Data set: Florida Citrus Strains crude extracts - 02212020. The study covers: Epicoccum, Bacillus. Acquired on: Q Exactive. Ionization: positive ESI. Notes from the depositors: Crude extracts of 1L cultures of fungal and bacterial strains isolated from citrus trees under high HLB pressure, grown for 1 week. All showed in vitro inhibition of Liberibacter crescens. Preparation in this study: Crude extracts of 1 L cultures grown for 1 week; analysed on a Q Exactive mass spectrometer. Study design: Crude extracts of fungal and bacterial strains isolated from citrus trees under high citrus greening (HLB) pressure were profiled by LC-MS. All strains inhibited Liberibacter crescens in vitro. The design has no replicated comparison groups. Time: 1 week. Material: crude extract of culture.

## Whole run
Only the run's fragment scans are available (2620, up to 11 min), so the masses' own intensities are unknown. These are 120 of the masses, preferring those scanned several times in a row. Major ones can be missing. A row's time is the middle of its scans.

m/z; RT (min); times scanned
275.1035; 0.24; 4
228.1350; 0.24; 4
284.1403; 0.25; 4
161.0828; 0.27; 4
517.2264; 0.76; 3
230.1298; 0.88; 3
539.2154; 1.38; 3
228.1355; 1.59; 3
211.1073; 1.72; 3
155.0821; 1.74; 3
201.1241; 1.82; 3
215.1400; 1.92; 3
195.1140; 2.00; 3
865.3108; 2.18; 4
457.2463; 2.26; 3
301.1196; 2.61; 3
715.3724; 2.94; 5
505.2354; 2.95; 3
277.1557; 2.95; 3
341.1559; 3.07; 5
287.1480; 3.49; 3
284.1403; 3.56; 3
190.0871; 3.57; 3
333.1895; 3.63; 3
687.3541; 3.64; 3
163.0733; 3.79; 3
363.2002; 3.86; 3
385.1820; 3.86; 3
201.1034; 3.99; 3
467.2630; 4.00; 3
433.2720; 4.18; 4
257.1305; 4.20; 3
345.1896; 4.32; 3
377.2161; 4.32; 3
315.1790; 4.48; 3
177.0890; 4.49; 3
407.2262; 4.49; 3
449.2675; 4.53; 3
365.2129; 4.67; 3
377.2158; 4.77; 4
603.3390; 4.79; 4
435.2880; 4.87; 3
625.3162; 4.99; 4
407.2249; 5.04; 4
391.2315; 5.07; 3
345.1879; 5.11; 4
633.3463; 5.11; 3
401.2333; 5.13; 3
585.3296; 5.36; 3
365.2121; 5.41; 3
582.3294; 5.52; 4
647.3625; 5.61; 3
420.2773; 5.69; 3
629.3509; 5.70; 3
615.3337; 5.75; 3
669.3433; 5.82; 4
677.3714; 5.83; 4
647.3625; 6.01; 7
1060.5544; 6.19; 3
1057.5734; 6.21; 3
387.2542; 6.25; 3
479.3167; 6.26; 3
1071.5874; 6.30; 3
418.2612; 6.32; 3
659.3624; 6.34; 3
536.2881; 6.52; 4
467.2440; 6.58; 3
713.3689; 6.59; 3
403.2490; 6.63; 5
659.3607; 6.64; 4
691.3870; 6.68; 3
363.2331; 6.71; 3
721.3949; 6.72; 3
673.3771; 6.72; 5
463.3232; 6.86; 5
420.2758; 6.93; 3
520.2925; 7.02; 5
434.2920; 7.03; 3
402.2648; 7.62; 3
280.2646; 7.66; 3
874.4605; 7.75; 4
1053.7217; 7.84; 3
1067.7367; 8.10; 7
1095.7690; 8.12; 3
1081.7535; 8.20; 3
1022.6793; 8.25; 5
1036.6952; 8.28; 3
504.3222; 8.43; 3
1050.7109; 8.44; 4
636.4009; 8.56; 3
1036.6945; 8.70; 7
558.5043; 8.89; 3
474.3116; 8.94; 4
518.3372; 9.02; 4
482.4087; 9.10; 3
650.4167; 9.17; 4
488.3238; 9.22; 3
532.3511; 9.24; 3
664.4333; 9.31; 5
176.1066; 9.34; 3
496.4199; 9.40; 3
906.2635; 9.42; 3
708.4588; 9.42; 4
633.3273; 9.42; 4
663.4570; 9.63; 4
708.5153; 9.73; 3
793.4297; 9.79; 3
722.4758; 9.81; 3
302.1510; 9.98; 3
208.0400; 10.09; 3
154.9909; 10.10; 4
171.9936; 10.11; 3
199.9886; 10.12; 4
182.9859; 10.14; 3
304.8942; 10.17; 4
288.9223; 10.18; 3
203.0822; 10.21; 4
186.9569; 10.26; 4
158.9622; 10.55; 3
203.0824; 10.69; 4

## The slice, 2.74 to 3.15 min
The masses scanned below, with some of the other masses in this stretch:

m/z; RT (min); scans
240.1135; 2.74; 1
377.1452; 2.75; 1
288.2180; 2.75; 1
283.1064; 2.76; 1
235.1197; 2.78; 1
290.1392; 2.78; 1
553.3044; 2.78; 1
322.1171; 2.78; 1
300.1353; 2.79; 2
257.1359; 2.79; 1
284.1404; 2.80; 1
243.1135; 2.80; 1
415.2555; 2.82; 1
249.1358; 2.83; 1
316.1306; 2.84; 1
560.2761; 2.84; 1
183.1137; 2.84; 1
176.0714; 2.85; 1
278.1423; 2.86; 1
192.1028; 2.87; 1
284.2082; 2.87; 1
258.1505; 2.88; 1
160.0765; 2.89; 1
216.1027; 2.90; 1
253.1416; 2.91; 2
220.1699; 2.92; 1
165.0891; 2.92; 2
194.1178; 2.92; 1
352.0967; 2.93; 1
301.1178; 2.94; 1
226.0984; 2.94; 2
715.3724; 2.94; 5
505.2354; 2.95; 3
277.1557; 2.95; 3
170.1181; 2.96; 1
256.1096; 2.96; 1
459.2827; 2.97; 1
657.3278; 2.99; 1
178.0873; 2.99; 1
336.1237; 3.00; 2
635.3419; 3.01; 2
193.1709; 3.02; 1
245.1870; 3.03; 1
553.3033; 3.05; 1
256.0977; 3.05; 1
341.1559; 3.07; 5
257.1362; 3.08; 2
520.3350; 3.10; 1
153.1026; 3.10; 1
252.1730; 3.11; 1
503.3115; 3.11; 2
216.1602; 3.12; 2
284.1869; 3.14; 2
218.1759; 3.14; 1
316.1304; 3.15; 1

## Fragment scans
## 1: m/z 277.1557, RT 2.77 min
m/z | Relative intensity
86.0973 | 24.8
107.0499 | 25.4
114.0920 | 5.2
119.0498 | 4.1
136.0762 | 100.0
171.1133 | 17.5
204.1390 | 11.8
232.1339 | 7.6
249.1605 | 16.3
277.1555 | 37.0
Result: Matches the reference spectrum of Cyclo(Tyr-Leu). Formula C15H20N2O3, ion [M+H]+, structure CC(C)CC1NC(=O)C(Cc2ccc(O)cc2)NC1=O. Stereochemistry is not determined.
Assigned peaks:
  277.1555 = precursor
  249.1605 = C14H21N2O2+ loss of CO
  232.1339 = C14H18NO2+ loss of CH3NO
  204.1390 = C13H18NO+ loss of C2H3NO2
  171.1133 = C8H15N2O2+
  136.0762 = C8H10NO+
  119.0498 = C8H7O+
  114.0920 = C6H12NO+
  107.0499 = C7H7O+
  86.0973 = C5H12N+

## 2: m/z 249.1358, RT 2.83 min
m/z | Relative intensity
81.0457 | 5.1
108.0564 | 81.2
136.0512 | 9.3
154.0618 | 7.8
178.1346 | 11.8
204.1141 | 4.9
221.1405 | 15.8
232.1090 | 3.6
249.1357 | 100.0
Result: Likely formula C12H16N4O2 ([M+H]+, ion C12H17N4O2+). Class: Carboxylic acids and derivatives.
Chance of each structure for C12H16N4O2 [M+H]+:
  JBIR-74, CCC(C)C1NC(=O)C(=Cc2cnc[nH]2)NC1=O, p=0.34
  CC(C)CC1NC(=O)C(=Cc2c[nH]cn2)NC1=O (in silico), p=0.07
  not listed, p=0.59
Assigned peaks:
  249.1357 = precursor
  232.1090 = C12H14N3O2+ loss of NH3
  204.1141 = C11H14N3O+ loss of CH3NO
  178.1346 = C10H16N3+ loss of C2HNO2
  154.0618 = C6H8N3O2+ loss of C6H9N
  136.0512 = C6H6N3O+
  108.0564 = C5H6N3+
  81.0457 = C4H5N2+

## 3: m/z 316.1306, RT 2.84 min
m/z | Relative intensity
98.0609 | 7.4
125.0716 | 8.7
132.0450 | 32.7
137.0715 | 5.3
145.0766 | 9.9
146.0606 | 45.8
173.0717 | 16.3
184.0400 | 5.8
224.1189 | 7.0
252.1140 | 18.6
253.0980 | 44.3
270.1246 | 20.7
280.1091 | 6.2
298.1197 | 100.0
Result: Likely formula C16H17N3O4 ([M+H]+, ion C16H18N3O4+).
Chance of each structure for C16H17N3O4 [M+H]+:
  Asperochramide D, O=C1NC(CC2(O)C(=O)Nc3ccccc32)C(=O)N2CCCC12, p=0.34
  O=C1C2CC3(O)c4cccc(O)c4NC3N2C(=O)C2CCCN12 (in silico), p=0.03
  not listed, p=0.63
Assigned peaks:
  298.1197 = C16H16N3O3+ loss of H2O
  280.1091 = C16H14N3O2+ loss of 2 H2O
  270.1246 = C15H16N3O2+ loss of CH2O2
  253.0980 = C15H13N2O2+ loss of CH5NO2
  252.1140 = C15H14N3O+ loss of CH2O2 + H2O
  224.1189 = C14H14N3+ loss of C2H4O4
  184.0400 = C11H6NO2+
  173.0717 = C10H9N2O+
  146.0606 = C9H8NO+
  145.0766 = C9H9N2+
  137.0715 = C7H9N2O+
  132.0450 = C8H6NO+
  125.0716 = C6H9N2O+
  98.0609 = C5H8NO+

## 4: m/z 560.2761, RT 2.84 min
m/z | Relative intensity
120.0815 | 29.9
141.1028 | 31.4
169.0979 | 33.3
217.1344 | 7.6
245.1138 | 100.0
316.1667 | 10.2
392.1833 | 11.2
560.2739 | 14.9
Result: [M+H]+ of C27H37N5O8; probably CC(N)C(=O)N1CCCC1C(=O)NC(Cc1ccccc1)C(=O)N1CCCC1C(=O)NC(CCC(=O)O)C(=O)O or a near isomer. Class: Polypeptides.
Assigned peaks:
  560.2739 = precursor
  392.1833 = C19H26N3O6+
  316.1667 = C17H22N3O3+
  245.1138 = C10H17N2O5+
  217.1344 = C13H17N2O+
  169.0979 = C8H13N2O2+
  141.1028 = C7H13N2O+
  120.0815 = C8H10N+

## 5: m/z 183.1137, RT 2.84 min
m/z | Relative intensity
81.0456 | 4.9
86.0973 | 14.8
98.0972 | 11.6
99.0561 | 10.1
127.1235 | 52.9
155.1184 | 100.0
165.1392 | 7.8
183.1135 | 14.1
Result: Ion formula C9H15N2O2+; adduct and structure open.
Assigned peaks:
  183.1135 = precursor
  155.1184 = C8H15N2O+ loss of CO
  127.1235 = C7H15N2+ loss of C2O2
  99.0561 = C4H7N2O+ loss of C5H8O
  98.0972 = C6H12N+ loss of C3H3NO2
  86.0973 = C5H12N+ loss of C4H3NO2
  81.0456 = C4H5N2+

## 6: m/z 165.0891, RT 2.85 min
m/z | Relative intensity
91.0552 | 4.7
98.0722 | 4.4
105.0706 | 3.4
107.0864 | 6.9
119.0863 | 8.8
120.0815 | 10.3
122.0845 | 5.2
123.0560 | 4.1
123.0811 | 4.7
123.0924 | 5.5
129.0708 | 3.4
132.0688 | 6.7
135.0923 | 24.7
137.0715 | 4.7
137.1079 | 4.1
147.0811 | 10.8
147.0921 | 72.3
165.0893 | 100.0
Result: By mass alone: 137.0715 C7H9N2O+, 135.0923 C8H11N2+, 123.0924 C7H11N2+, 123.0811 C8H11O+, 123.0560 C6H7N2O+, 120.0815 C8H10N+, 91.0552 C7H7+.

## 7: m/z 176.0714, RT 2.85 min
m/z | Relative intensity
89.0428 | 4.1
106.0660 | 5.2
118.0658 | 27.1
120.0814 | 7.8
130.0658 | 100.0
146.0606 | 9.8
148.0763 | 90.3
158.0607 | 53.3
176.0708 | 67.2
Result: Likely formula C10H9NO2 ([M+H]+, ion C10H10NO2+).
Assigned peaks:
  176.0708 = precursor
  158.0607 = C10H8NO+ loss of H2O
  148.0763 = C9H10NO+ loss of CO
  146.0606 = C9H8NO+ loss of CH2O
  130.0658 = C9H8N+ loss of CH2O2
  120.0814 = C8H10N+ loss of C2O2
  118.0658 = C8H8N+ loss of C2H2O2
  106.0660 = C7H8N+ loss of C3H2O2

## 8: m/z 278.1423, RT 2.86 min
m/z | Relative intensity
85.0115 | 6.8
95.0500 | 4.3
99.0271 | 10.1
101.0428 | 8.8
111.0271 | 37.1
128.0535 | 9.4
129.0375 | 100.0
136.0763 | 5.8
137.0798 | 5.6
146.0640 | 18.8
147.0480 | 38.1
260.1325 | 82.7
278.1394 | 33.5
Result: Mass differences fit H2O to 260.1325. Candidate ion formulas, none certain: C12H24NO4S+ 0.84. The first would be C12H23NO4S as [M+H]+. If C12H24NO4S+: fragment formulas: 260.1325 C12H22NO3S+, 147.0480 C6H11O2S+, 146.0640 C6H12NOS+, 136.0763 C8H10NO+, 129.0375 C6H9OS+, 128.0535 C6H10NS+, 111.0271 C6H7S+, 101.0428 C5H9S+, 99.0271 C5H7S+, 95.0500 C6H7O+, 85.0115 C4H5S+.

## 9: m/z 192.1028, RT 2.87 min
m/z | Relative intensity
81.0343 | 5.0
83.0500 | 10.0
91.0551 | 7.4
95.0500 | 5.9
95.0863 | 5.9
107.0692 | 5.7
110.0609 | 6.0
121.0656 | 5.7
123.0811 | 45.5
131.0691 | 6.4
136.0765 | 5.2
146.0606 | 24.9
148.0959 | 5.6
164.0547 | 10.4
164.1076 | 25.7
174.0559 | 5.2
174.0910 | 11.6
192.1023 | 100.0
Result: Ion formula C11H14NO2+; adduct and structure open.
Assigned peaks:
  192.1023 = precursor
  164.1076 = C10H14NO+ loss of CO
  146.0606 = C9H8NO+ loss of C2H6O
  136.0765 = C8H10NO+ loss of C3H4O
  123.0811 = C8H11O+ loss of C3H3NO
  121.0656 = C8H9O+ loss of C3H5NO
  110.0609 = C6H8NO+ loss of C5H6O
  95.0863 = C7H11+ loss of C4H3NO2
  95.0500 = C6H7O+ loss of C5H7NO
  91.0551 = C7H7+
  83.0500 = C5H7O+
  81.0343 = C5H5O+

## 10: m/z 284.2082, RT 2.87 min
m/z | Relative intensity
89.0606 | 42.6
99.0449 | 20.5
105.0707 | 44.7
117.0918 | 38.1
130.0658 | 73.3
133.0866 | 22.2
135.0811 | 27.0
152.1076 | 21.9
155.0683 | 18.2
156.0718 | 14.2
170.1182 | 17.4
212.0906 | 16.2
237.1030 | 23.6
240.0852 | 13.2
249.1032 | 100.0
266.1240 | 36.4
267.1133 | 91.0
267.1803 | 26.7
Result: Ion formula C12H30NO6+; adduct and structure open. This scan alone may not settle the call.

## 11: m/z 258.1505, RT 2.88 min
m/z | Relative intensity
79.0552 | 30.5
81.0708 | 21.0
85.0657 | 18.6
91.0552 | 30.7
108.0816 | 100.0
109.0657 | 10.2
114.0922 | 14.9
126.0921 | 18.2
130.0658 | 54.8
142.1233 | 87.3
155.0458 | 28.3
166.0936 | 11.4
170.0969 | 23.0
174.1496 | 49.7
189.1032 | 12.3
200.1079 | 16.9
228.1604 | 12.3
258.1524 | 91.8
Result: Candidate ion formulas, none certain: C16H20NO2+ 0.65. If C16H20NO2+: assigned product ions: 200.1079 C13H14NO+, 170.0969 C12H12N+, 142.1233 C8H16NO+, 130.0658 C9H8N+, 126.0921 C7H12NO+, 114.0922 C6H12NO+, 109.0657 C7H9O+, 108.0816 C7H10N+, 91.0552 C7H7+, 85.0657 C5H9O+, 81.0708 C6H9+, 79.0552 C6H7+.

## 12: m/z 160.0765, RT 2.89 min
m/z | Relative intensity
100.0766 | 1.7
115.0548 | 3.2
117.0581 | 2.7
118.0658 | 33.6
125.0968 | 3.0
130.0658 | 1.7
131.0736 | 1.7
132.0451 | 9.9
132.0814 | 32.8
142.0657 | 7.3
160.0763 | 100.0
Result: Ion formula C10H10NO+; adduct and structure open.
Assigned peaks:
  160.0763 = precursor
  142.0657 = C10H8N+ loss of H2O
  132.0814 = C9H10N+ loss of CO
  132.0451 = C8H6NO+ loss of C2H4
  130.0658 = C9H8N+ loss of CH2O
  118.0658 = C8H8N+ loss of C2H2O
  115.0548 = C9H7+ loss of CH3NO

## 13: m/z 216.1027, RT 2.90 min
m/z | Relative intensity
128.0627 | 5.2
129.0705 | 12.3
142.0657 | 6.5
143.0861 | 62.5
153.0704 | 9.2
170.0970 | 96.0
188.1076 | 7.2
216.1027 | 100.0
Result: Likely formula C13H13NO2 ([M+H]+, ion C13H14NO2+).
Assigned peaks:
  216.1027 = precursor
  188.1076 = C12H14NO+ loss of CO
  170.0970 = C12H12N+ loss of CH2O2
  153.0704 = C12H9+ loss of CH5NO2
  143.0861 = C11H11+ loss of C2H3NO2
  142.0657 = C10H8N+ loss of C3H6O2
  129.0705 = C10H9+ loss of C3H5NO2

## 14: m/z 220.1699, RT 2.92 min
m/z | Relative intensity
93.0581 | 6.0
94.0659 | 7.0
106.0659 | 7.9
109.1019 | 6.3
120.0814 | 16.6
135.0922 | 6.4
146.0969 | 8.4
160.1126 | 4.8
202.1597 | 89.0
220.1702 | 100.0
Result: Likely formula C14H21NO ([M+H]+, ion C14H22NO+).
Assigned peaks:
  220.1702 = precursor
  202.1597 = C14H20N+ loss of H2O
  160.1126 = C11H14N+ loss of C3H8O
  146.0969 = C10H12N+ loss of C4H10O
  120.0814 = C8H10N+
  109.1019 = C8H13+
  106.0659 = C7H8N+
  94.0659 = C6H8N+

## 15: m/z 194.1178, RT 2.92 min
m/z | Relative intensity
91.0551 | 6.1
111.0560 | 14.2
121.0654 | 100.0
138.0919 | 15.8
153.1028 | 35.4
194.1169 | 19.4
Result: Ion formula C11H16NO2+; adduct and structure open. Class: Phenols.
Assigned peaks:
  194.1169 = precursor
  138.0919 = C8H12NO+ loss of C3H4O
  121.0654 = C8H9O+ loss of C3H7NO
  91.0551 = C7H7+

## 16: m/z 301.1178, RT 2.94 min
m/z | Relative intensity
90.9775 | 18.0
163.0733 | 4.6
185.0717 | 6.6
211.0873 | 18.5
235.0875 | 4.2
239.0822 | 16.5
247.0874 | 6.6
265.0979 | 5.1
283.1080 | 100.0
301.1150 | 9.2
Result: [M+H]+ of C16H16N2O4; best candidate, uncertain: 3,4,5-trihydroxy-1-(9H-pyrido[3,4-b]indol-1-yl)pentan-1-one, O=C(CC(O)C(O)CO)c1nccc2c1[nH]c1ccccc12. Class: Harmala alkaloids.
Chance of each structure for C16H16N2O4 [M+H]+:
  3,4,5-trihydroxy-1-(9H-pyrido[3,4-b]indol-1-yl)pentan-1-one, O=C(CC(O)C(O)CO)c1nccc2c1[nH]c1ccccc12, p=0.63
  3,4,5-trihydroxy-2-(9H-pyrido[3,4-b]indol-1-yl)pentanal, O=CC(c1nccc2c1[nH]c1ccccc12)C(O)C(O)CO, p=0.03
  not listed, p=0.34
Assigned peaks:
  283.1080 = C16H15N2O3+ loss of H2O
  265.0979 = C16H13N2O2+ loss of 2 H2O
  247.0874 = C16H11N2O+ loss of 3 H2O
  239.0822 = C14H11N2O2+ loss of C2H6O2
  235.0875 = C15H11N2O+
  211.0873 = C13H11N2O+ loss of C3H6O3
  185.0717 = C11H9N2O+

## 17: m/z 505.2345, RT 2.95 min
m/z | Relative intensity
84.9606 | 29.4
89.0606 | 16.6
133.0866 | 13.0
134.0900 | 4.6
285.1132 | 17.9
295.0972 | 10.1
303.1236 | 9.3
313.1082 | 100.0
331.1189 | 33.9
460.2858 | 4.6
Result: By mass alone: 133.0866 C6H13O3+, 89.0606 C4H9O2+. Possible markers: 89.0606 (polyethylene glycol unit). Candidate ion formulas, none certain: C29H33N2O6+ 0.13.

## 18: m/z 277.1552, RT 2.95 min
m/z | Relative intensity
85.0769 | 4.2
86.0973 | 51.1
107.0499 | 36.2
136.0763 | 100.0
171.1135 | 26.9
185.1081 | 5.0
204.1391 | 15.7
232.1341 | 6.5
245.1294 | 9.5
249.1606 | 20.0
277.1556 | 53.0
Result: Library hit: Cyclo(Tyr-Leu); C15H20N2O3; [M+H]+; CC(C)CC1NC(=O)C(Cc2ccc(O)cc2)NC1=O. Isomers are not excluded. Belongs to Carboxylic acids and derivatives.
Assigned peaks:
  277.1556 = precursor
  249.1606 = C14H21N2O2+ loss of CO
  232.1341 = C14H18NO2+ loss of CH3NO
  204.1391 = C13H18NO+ loss of C2H3NO2
  171.1135 = C8H15N2O2+
  136.0763 = C8H10NO+
  107.0499 = C7H7O+
  86.0973 = C5H12N+

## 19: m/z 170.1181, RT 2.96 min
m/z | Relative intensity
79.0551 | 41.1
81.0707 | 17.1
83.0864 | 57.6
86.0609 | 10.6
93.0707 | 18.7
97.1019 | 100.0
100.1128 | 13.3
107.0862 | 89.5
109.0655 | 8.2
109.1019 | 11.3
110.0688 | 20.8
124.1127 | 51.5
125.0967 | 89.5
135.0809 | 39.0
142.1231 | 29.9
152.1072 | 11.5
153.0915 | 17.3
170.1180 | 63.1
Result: Ion formula C9H16NO2+; adduct and structure open.
Assigned peaks:
  170.1180 = precursor
  153.0915 = C9H13O2+ loss of NH3
  152.1072 = C9H14NO+ loss of H2O
  142.1231 = C8H16NO+ loss of CO
  135.0809 = C9H11O+ loss of H2O + NH3
  125.0967 = C8H13O+ loss of CH3NO
  124.1127 = C8H14N+ loss of CH2O2
  109.1019 = C8H13+ loss of CH3NO2
  109.0655 = C7H9O+ loss of C2H7NO
  107.0862 = C8H11+ loss of CH5NO2
  100.1128 = C6H14N+ loss of C3H2O2
  97.1019 = C7H13+ loss of C2H3NO2
  93.0707 = C7H9+ loss of C2H7NO2
  86.0609 = C4H8NO+ loss of C5H8O
  83.0864 = C6H11+ loss of C3H5NO2
  81.0707 = C6H9+ loss of C3H7NO2
  79.0551 = C6H7+ loss of C3H9NO2

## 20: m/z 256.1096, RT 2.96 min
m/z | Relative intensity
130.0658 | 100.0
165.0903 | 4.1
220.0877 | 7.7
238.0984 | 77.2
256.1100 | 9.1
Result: Likely formula C14H13N3O2 ([M+H]+, ion C14H14N3O2+).
Assigned peaks:
  256.1100 = precursor
  238.0984 = C14H12N3O+ loss of H2O
  220.0877 = C14H10N3+ loss of 2 H2O
  130.0658 = C9H8N+

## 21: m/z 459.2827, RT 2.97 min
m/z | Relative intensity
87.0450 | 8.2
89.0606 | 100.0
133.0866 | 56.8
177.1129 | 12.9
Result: decaethylene glycol, OCCOCCOCCOCCOCCOCCOCCOCCOCCOCCO; C20H42O11, [M+H]+. No standard was run. Class: Organooxygen compounds.
Chance of each structure for C20H42O11 [M+H]+:
  decaethylene glycol, OCCOCCOCCOCCOCCOCCOCCOCCOCCOCCO, p=0.92
  not listed, p=0.08
Assigned peaks:
  177.1129 = C8H17O4+ from *CCOCCOCCOCCO
  133.0866 = C6H13O3+ from *CCOCCOCCO
  89.0606 = C4H9O2+ from *CCOCCO
  87.0450 = C4H7O2+

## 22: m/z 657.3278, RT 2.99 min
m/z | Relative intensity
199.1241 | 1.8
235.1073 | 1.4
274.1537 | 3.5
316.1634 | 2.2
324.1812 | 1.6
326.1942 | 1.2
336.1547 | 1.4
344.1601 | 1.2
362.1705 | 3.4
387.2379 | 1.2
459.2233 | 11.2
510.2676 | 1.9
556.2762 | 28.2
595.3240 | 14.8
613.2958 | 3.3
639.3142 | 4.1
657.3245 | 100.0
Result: Likely formula C30H46N6O9 ([M+Na]+, ion C30H46N6NaO9+). Class: Polypeptides.
Chance of each structure for C30H46N6O9 [M+Na]+:
  CC(C)CC(NC(=O)C1CCCN1C(=O)C1CCC(=O)N1)C(=O)N1CCCC1C(=O)N1CCCC1C(=O)NC(C(=O)O)C(C)O (in silico), p=0.13
  CCC(C)C(NC(=O)C1CCCN1C(=O)C1CCC(=O)N1)C(=O)N1CCCC1C(=O)N1CCCC1C(=O)NC(C(=O)O)C(C)O (in silico), p=0.07
  not listed, p=0.80
Assigned peaks:
  657.3245 = precursor
  639.3142 = C30H44N6NaO8+ loss of H2O
  595.3240 = C29H44N6NaO6+ loss of CH2O3
  556.2762 = C26H39N5NaO7+
  362.1705 = C16H25N3NaO5+
  344.1601 = C16H23N3NaO4+
  336.1547 = C14H23N3NaO5+
  274.1537 = C13H21N3NaO2+
  199.1241 = C13H15N2+

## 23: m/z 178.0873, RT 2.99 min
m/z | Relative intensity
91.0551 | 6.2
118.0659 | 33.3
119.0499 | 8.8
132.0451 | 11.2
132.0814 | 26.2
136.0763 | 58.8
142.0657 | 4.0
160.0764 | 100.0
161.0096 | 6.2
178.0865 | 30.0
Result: Likely formula C10H11NO2 ([M+H]+, ion C10H12NO2+).
Chance of each structure for C10H11NO2 [M+H]+:
  3-(2-hydroxyethyl)-1,3-dihydroindol-2-one, O=C1Nc2ccccc2C1CCO, p=0.09
  3-hydroxy-1,3,4,5-tetrahydro-1-benzazepin-2-one, O=C1Nc2ccccc2CCC1O, p=0.08
  3a-Hydroxyfuroindoline, OC12CCOC1Nc1ccccc12, p=0.04
  CC1c2ccccc2NC(=O)C1O (in silico), p=0.03
  not listed, p=0.76
Assigned peaks:
  178.0865 = precursor
  160.0764 = C10H10NO+ loss of H2O
  142.0657 = C10H8N+ loss of 2 H2O
  136.0763 = C8H10NO+ loss of C2H2O
  132.0814 = C9H10N+ loss of CH2O2
  132.0451 = C8H6NO+ loss of C2H6O
  119.0499 = C8H7O+ loss of C2H5NO
  118.0659 = C8H8N+ loss of C2H4O2
  91.0551 = C7H7+ loss of C3H5NO2

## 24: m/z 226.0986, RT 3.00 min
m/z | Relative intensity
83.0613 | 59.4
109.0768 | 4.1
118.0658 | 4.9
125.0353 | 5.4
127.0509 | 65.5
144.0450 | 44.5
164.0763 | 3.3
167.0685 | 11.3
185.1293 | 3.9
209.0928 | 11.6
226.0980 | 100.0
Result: Likely formula C13H11N3O ([M+H]+, ion C13H12N3O+). Class: Indoles and derivatives.
Chance of each structure for C13H11N3O [M+H]+:
  1H-indol-3-yl-(1-methylimidazol-2-yl)methanone, Cn1ccnc1C(=O)c1c[nH]c2ccccc12, p=0.15
  Cc1c[nH]c(C(=O)c2c[nH]c3ccccc23)n1 (in silico), p=0.03
  not listed, p=0.82
Assigned peaks:
  226.0980 = precursor
  144.0450 = C9H6NO+ loss of C4H6N2
  118.0658 = C8H8N+
  83.0613 = C4H7N2+

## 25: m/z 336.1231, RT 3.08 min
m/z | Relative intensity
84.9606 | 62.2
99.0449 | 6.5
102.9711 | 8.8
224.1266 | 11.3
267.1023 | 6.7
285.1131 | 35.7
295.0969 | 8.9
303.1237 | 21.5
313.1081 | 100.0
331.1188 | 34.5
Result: Likely calcium adduct ion: CaC14H22N3O4+.

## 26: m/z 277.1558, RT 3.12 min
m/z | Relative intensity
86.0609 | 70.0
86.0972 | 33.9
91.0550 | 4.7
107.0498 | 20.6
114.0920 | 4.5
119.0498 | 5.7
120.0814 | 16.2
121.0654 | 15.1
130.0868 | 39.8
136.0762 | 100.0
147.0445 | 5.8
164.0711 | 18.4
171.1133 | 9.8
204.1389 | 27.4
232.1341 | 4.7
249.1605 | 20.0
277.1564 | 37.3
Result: Likely formula C15H20N2O3 ([M+H]+, ion C15H21N2O3+).
Assigned peaks:
  277.1564 = precursor
  249.1605 = C14H21N2O2+ loss of CO
  232.1341 = C14H18NO2+ loss of CH3NO
  204.1389 = C13H18NO+ loss of C2H3NO2
  171.1133 = C8H15N2O2+
  164.0711 = C9H10NO2+
  147.0445 = C9H7O2+
  136.0762 = C8H10NO+
  130.0868 = C6H12NO2+
  121.0654 = C8H9O+
  120.0814 = C8H10N+
  119.0498 = C8H7O+
  114.0920 = C6H12NO+
  107.0498 = C7H7O+
  91.0550 = C7H7+
  86.0972 = C5H12N+
  86.0609 = C4H8NO+

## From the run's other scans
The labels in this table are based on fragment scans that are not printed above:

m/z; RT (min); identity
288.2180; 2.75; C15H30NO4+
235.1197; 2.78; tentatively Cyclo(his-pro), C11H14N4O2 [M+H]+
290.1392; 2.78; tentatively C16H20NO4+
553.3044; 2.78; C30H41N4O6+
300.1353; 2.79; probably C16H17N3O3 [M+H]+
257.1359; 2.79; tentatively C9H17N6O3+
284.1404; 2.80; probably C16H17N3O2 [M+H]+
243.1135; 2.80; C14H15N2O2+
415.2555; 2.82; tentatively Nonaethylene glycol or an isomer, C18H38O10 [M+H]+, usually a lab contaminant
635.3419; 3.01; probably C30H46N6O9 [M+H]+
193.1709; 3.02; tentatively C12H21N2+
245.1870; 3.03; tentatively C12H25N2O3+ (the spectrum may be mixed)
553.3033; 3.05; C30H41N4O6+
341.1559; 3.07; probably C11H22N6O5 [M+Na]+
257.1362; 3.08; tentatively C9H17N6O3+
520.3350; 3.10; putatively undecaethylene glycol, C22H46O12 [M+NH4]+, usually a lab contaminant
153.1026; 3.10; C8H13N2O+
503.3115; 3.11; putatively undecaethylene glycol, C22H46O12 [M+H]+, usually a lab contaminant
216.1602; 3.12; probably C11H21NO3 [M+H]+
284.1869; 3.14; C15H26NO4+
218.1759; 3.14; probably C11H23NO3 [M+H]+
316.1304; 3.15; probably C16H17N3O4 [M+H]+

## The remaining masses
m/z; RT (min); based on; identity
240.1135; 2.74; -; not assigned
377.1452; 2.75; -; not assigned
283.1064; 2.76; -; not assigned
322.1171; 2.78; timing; probably [M+Na]+ of the molecule that gives 300.1353 (C16H17N3O3)
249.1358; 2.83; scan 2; probably C12H16N4O2 [M+H]+
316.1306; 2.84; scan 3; probably C16H17N3O4 [M+H]+
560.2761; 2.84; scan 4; likely CC(N)C(=O)N1CCCC1C(=O)NC(Cc1ccccc1)C(=O)N1CCCC1C(=O)NC(CCC(=O)O)C(=O)O or an isomer, C27H37N5O8 [M+H]+
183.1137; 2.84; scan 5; C9H15N2O2+
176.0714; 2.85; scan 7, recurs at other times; probably C10H9NO2 [M+H]+ (perhaps background, or a peak's tail)
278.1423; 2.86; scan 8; not assigned
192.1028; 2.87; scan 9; C11H14NO2+
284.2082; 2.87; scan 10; probably C12H30NO6+
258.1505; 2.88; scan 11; not assigned
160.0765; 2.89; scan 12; C10H10NO+
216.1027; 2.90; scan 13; probably C13H13NO2 [M+H]+
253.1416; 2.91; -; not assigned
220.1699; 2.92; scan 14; probably C14H21NO [M+H]+
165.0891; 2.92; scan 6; not assigned
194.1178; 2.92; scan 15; C11H16NO2+
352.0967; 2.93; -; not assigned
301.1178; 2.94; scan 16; tentatively 3,4,5-trihydroxy-1-(9H-pyrido[3,4-b]indol-1-yl)pentan-1-one, C16H16N2O4 [M+H]+
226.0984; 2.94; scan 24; probably C13H11N3O [M+H]+
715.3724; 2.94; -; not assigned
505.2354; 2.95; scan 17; not assigned
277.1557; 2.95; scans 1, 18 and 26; putatively Cyclo(Tyr-Leu) or an isomer, C15H20N2O3 [M+H]+
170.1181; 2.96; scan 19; C9H16NO2+
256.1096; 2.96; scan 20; probably C14H13N3O2 [M+H]+
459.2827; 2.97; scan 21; decaethylene glycol, C20H42O11 [M+H]+, usually a lab contaminant
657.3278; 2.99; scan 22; probably C30H46N6O9 [M+Na]+
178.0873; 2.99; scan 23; probably C10H11NO2 [M+H]+
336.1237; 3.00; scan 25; probably a calcium adduct ion
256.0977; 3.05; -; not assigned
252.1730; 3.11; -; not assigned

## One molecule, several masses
- At 2.79 min, 2 masses probably come from one molecule, C16H17N3O3: 300.1353 [M+H]+ and 322.1171 [M+Na]+.